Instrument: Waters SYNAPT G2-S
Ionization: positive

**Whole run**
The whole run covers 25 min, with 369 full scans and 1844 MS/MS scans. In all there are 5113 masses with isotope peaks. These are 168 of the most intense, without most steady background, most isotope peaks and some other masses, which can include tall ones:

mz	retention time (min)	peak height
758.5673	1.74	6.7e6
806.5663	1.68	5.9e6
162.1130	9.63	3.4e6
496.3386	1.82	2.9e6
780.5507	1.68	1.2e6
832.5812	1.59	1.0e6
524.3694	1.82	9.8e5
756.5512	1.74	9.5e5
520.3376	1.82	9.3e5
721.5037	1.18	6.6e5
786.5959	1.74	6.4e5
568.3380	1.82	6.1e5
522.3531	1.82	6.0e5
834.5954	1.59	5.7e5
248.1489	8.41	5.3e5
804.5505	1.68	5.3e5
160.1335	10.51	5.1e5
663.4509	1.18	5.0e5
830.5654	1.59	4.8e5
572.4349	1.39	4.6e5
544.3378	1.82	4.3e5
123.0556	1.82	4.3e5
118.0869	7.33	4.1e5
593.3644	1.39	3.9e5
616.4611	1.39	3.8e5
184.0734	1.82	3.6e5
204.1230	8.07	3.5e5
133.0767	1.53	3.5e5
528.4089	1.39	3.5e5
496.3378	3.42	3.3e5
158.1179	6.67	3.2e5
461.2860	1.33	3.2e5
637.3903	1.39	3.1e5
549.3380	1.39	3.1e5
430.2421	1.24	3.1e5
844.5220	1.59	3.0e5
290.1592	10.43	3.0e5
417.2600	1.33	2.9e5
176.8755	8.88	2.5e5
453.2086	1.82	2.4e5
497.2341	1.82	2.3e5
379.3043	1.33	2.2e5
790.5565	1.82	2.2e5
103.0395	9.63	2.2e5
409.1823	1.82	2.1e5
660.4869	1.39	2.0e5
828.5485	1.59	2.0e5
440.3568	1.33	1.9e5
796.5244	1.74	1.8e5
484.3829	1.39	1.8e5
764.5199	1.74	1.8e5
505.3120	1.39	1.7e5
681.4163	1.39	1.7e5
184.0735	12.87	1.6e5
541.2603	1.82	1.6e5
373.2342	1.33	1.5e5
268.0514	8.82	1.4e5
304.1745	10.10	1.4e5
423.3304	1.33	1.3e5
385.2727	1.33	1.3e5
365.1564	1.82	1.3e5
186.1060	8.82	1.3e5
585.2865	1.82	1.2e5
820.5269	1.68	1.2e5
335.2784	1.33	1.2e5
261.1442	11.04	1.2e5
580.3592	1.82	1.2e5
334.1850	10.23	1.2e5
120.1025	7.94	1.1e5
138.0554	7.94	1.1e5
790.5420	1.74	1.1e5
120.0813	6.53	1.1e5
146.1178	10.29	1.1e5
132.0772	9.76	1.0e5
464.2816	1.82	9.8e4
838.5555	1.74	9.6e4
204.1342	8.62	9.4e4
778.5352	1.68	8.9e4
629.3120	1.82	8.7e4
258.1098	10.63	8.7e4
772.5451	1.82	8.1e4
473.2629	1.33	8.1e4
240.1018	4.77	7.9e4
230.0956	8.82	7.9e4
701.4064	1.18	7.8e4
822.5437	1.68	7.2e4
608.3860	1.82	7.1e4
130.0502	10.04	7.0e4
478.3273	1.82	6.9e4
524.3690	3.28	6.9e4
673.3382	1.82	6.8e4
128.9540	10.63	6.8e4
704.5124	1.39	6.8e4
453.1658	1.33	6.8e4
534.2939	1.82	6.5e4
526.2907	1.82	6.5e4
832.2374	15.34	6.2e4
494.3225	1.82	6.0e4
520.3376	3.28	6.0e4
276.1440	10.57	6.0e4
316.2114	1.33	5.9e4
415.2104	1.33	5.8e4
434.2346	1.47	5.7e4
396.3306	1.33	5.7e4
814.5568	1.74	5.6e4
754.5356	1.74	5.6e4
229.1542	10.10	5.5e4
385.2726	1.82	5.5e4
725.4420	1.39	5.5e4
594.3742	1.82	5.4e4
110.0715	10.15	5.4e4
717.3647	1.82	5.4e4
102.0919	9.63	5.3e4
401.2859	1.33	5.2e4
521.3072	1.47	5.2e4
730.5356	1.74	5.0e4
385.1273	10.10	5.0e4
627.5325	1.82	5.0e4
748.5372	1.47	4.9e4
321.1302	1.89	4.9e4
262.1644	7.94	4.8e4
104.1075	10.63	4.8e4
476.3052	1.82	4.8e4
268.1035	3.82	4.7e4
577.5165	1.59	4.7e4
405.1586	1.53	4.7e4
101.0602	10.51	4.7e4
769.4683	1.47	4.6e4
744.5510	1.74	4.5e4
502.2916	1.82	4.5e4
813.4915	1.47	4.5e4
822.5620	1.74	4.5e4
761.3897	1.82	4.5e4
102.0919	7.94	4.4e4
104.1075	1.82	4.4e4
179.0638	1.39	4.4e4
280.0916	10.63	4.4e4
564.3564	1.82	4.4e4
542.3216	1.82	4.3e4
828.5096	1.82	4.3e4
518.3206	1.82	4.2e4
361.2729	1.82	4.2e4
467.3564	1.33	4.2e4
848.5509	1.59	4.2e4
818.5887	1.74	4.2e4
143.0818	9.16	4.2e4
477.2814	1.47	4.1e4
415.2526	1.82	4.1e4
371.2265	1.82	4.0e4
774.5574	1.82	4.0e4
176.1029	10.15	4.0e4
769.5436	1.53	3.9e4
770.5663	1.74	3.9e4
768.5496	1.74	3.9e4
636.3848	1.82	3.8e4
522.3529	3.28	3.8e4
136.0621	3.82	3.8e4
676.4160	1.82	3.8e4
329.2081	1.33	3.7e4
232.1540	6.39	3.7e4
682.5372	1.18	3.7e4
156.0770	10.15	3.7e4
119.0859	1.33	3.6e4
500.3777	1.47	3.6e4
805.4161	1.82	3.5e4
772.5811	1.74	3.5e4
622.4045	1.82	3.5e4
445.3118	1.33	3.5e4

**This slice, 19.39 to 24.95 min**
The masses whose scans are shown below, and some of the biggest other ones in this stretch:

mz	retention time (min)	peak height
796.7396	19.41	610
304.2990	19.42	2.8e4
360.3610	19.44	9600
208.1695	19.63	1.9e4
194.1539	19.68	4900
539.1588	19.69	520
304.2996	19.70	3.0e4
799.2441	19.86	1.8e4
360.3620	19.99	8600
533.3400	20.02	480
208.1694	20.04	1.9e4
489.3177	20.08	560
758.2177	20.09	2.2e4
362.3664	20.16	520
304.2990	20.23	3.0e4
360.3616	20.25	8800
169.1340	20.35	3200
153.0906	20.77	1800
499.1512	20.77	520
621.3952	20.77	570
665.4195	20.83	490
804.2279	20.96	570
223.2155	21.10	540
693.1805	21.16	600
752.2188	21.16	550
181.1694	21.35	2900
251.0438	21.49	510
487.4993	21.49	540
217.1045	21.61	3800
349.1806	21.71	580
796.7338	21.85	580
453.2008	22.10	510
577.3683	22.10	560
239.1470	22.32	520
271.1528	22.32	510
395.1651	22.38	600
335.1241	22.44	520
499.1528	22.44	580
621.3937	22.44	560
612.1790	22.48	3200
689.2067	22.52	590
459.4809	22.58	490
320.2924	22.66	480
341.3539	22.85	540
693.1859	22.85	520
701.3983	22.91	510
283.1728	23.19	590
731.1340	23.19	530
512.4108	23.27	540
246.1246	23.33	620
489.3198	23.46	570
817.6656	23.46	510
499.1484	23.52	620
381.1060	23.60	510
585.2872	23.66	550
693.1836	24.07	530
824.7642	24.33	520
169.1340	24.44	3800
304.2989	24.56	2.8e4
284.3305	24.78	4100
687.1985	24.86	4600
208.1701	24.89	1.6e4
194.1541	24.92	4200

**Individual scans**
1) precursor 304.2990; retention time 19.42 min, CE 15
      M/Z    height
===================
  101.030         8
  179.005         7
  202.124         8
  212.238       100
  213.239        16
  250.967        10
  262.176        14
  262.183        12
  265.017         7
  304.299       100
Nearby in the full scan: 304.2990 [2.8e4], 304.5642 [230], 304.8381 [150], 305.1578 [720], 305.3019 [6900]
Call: Tentatively Benzododecinium, CCCCCCCCCCCC[N+](C)(C)Cc1ccccc1 or a related isomer (C21H38N, [M]+). Class: Benzene and substituted derivatives.
Peak formulas, by exact mass: 304.299 precursor | 212.238 C14H30N+ (C7H8 lost)

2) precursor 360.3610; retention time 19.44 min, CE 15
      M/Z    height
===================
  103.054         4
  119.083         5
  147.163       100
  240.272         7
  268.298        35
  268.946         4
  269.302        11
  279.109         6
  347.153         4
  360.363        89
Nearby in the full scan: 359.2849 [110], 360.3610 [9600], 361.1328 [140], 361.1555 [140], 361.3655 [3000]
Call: Best ion formula, uncertain: C25H46N+.

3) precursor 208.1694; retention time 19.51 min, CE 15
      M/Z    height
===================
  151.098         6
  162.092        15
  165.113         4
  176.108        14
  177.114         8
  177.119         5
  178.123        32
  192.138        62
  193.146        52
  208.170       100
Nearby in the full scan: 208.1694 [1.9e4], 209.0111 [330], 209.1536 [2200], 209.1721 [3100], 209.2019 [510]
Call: Best ion formula, uncertain: C13H22NO+.
Possible structures for C13H21NO [M+H]+ (probability): CC(C)(C)c1ccc(O)c(C(C)(C)C)n1 (in silico) (0.13) | something else (0.87)
Peak formulas, by exact mass: 208.170 precursor | 193.146 C12H19NO+• | 192.138 C12H18NO+ (CH4 lost) | 178.123 C11H16NO+ (C2H6 lost)

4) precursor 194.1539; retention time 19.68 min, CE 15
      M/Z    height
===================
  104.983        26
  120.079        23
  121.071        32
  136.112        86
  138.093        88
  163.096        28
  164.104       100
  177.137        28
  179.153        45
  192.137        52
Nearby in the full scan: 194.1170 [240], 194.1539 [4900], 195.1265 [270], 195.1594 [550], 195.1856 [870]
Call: Best ion formula, uncertain: C12H20NO+. Some main peaks are unassigned, so the spectrum may be mixed.

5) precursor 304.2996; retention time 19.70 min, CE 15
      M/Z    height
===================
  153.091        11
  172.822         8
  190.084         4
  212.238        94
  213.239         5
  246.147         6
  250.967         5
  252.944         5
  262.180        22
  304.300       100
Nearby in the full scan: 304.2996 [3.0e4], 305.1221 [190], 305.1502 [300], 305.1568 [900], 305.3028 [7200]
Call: Tentatively Benzododecinium, CCCCCCCCCCCC[N+](C)(C)Cc1ccccc1 or a related isomer (C21H38N, [M]+). Class: Benzene and substituted derivatives.
Peak formulas, by exact mass: 304.300 precursor | 212.238 C14H30N+ (C7H8 lost)

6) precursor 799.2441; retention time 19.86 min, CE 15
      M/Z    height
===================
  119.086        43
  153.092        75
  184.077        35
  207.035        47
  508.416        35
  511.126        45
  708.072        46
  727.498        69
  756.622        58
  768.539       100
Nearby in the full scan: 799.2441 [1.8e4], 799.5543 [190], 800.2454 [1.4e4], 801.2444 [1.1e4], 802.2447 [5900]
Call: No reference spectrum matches. Formula: undetermined. By mass alone: 119.086 C9H11+.

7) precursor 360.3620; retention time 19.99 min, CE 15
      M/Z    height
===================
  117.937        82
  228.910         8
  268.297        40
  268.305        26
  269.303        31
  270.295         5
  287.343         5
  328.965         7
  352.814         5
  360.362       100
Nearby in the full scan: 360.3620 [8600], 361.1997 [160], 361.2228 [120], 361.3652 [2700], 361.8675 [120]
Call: Ion formula C25H46N+; adduct and structure open. A better scan would help confirm this. Some main peaks are unassigned, so the spectrum may be mixed.

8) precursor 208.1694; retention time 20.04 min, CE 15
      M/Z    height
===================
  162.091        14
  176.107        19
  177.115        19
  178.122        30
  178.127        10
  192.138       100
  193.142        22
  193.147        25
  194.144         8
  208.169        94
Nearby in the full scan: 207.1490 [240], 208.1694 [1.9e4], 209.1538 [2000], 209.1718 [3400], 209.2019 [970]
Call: Best ion formula, uncertain: C13H22NO+.
Possible structures for C13H21NO [M+H]+ (probability): CC(C)(C)c1ccc(O)c(C(C)(C)C)n1 (in silico) (0.13) | something else (0.87)
Peak formulas, by exact mass: 208.169 precursor | 193.147 C12H19NO+• | 192.138 C12H18NO+ (CH4 lost) | 178.122 C11H16NO+ (C2H6 lost)

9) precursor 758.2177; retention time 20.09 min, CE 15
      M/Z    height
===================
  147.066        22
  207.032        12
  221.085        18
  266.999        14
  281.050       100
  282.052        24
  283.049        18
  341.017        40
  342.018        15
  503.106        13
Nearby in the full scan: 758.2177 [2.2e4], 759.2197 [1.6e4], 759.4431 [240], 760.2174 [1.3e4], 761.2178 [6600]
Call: Likely siloxane background ion.

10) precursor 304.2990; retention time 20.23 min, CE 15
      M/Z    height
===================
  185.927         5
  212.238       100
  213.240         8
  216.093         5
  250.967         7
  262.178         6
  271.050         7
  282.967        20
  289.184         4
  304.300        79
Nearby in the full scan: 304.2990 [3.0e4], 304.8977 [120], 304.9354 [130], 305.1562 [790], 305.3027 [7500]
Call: Tentatively Benzododecinium, CCCCCCCCCCCC[N+](C)(C)Cc1ccccc1 or a related isomer (C21H38N, [M]+). Class: Benzene and substituted derivatives.
Peak formulas, by exact mass: 304.300 precursor | 212.238 C14H30N+ (C7H8 lost)

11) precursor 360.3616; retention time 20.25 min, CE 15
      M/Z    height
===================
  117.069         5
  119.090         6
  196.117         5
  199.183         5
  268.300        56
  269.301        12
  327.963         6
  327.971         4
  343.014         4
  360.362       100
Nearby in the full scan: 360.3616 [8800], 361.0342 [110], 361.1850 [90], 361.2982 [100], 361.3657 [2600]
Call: Tentatively Cetalkonium, CCCCCCCCCCCCCCCC[N+](C)(C)Cc1ccccc1 or a related isomer (C25H46N, [M]+). Class: Benzene and substituted derivatives.
Peak formulas, by exact mass: 360.362 precursor | 268.300 C18H38N+ (C7H8 lost) | 117.069 C9H9+

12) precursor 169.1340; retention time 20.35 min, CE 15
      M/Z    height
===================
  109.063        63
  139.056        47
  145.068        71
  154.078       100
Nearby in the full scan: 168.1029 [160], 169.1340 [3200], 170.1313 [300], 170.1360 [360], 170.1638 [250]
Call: Best ion formula, uncertain: C9H17N2O+. A better scan would help confirm this. Some main peaks are unassigned, so the spectrum may be mixed.

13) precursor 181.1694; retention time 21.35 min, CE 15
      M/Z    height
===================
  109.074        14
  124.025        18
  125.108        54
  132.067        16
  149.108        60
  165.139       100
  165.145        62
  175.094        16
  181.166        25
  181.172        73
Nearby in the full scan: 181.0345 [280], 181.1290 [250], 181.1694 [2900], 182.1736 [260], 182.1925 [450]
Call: Best ion formula, uncertain: C11H21N2+.

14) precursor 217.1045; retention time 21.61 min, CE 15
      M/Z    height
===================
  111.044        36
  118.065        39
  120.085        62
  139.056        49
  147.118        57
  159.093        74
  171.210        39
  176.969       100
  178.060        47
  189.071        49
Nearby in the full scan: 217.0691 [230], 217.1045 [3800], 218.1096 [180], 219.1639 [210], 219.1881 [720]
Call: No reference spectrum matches. Formula: undetermined. By mass alone: 118.065 C8H8N+.

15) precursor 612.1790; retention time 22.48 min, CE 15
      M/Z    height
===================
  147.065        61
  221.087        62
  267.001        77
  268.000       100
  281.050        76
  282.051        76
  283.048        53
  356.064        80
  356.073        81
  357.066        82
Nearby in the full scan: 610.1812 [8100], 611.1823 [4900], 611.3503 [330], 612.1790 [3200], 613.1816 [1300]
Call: Likely siloxane background ion. A better scan would help confirm this.

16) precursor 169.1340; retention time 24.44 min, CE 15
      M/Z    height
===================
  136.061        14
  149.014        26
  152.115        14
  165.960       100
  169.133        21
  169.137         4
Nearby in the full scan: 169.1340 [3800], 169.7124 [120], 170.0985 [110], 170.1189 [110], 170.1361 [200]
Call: Best ion formula, uncertain: C9H17N2O+. A better scan would help confirm this. Some main peaks are unassigned, so the spectrum may be mixed.

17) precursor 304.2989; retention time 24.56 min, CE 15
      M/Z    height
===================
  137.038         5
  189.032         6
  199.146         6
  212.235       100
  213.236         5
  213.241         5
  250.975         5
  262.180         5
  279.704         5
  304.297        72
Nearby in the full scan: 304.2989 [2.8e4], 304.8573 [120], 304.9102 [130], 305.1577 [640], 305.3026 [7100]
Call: Best ion formula, uncertain: C21H38N+.

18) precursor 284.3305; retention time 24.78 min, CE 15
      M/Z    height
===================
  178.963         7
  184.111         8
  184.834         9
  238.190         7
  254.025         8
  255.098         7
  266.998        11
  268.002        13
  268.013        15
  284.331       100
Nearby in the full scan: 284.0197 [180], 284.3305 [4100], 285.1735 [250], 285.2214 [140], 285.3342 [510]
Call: Best ion formula, uncertain: C19H42N+.

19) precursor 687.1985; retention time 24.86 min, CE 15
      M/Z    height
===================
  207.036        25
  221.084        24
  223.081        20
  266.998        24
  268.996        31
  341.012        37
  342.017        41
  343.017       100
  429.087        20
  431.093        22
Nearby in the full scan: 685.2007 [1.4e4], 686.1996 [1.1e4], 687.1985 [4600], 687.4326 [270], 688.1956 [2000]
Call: Likely siloxane background ion. A better scan would help confirm this.

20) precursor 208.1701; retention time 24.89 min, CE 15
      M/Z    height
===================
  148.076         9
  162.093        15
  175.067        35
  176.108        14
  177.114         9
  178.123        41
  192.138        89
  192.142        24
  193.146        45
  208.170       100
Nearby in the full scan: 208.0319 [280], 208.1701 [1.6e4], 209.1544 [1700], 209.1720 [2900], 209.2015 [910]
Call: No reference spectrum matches. Formula candidates: C13H22NO+ 0.40.

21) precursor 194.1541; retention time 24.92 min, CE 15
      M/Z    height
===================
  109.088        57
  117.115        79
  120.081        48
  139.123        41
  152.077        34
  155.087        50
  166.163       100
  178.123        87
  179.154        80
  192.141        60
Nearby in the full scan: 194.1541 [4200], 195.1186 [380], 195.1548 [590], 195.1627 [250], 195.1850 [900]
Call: Best ion formula, uncertain: C12H20NO+. Some main peaks are unassigned, so the spectrum may be mixed.

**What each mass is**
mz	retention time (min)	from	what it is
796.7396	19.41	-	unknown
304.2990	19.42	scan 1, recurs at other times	tentatively Benzododecinium or an isomer, C21H38N [M]+, usually a lab contaminant (perhaps background, or a peak's tail)
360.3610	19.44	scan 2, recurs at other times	tentatively C25H46N+ (perhaps background, or a peak's tail)
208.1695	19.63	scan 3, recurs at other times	tentatively C13H22NO+ (perhaps background, or a peak's tail)
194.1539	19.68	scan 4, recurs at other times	tentatively C12H20NO+ (the spectrum may be mixed) (perhaps background, or a peak's tail)
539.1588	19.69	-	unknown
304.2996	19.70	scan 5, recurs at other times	tentatively Benzododecinium or an isomer, C21H38N [M]+, usually a lab contaminant (perhaps background, or a peak's tail)
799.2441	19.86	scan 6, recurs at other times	unknown (perhaps background, or a peak's tail)
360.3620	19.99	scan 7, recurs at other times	probably C25H46N+ (the spectrum may be mixed) (perhaps background, or a peak's tail)
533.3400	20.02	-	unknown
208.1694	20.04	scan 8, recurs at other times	tentatively C13H22NO+ (perhaps background, or a peak's tail)
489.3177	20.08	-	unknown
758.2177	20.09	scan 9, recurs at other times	probably a siloxane background ion (perhaps background, or a peak's tail)
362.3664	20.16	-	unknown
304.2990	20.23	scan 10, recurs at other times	tentatively Benzododecinium or an isomer, C21H38N [M]+, usually a lab contaminant (perhaps background, or a peak's tail)
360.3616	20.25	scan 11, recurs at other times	tentatively Cetalkonium or an isomer, C25H46N [M]+, usually a lab contaminant (perhaps background, or a peak's tail)
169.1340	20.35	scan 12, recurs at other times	tentatively C9H17N2O+ (the spectrum may be mixed) (perhaps background, or a peak's tail)
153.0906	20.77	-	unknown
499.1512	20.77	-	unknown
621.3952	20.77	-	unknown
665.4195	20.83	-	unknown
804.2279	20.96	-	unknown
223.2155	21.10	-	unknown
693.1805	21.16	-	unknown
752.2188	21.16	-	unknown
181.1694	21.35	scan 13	tentatively C11H21N2+
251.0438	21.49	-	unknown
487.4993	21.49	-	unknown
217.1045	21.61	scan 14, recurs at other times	unknown (perhaps background, or a peak's tail)
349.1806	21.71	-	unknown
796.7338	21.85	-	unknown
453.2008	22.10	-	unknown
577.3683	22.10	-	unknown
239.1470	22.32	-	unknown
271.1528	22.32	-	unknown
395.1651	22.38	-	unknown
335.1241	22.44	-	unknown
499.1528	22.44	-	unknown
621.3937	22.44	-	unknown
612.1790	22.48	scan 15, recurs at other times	probably a siloxane background ion (perhaps background, or a peak's tail)
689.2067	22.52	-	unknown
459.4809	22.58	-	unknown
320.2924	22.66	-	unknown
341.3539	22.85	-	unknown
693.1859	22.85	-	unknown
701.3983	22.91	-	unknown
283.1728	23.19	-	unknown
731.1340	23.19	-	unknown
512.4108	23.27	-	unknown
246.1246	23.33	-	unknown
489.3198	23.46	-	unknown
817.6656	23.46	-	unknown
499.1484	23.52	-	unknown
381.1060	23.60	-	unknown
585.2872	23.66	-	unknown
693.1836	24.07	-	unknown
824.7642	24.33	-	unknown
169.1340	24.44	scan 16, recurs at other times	tentatively C9H17N2O+ (the spectrum may be mixed) (perhaps background, or a peak's tail)
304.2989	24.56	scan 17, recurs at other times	tentatively C21H38N+ (perhaps background, or a peak's tail)
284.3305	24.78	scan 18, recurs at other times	tentatively C19H42N+ (perhaps background, or a peak's tail)
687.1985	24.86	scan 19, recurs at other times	probably a siloxane background ion (perhaps background, or a peak's tail)
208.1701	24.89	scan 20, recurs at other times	unknown (perhaps background, or a peak's tail)
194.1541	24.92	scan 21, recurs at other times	tentatively C12H20NO+ (the spectrum may be mixed) (perhaps background, or a peak's tail)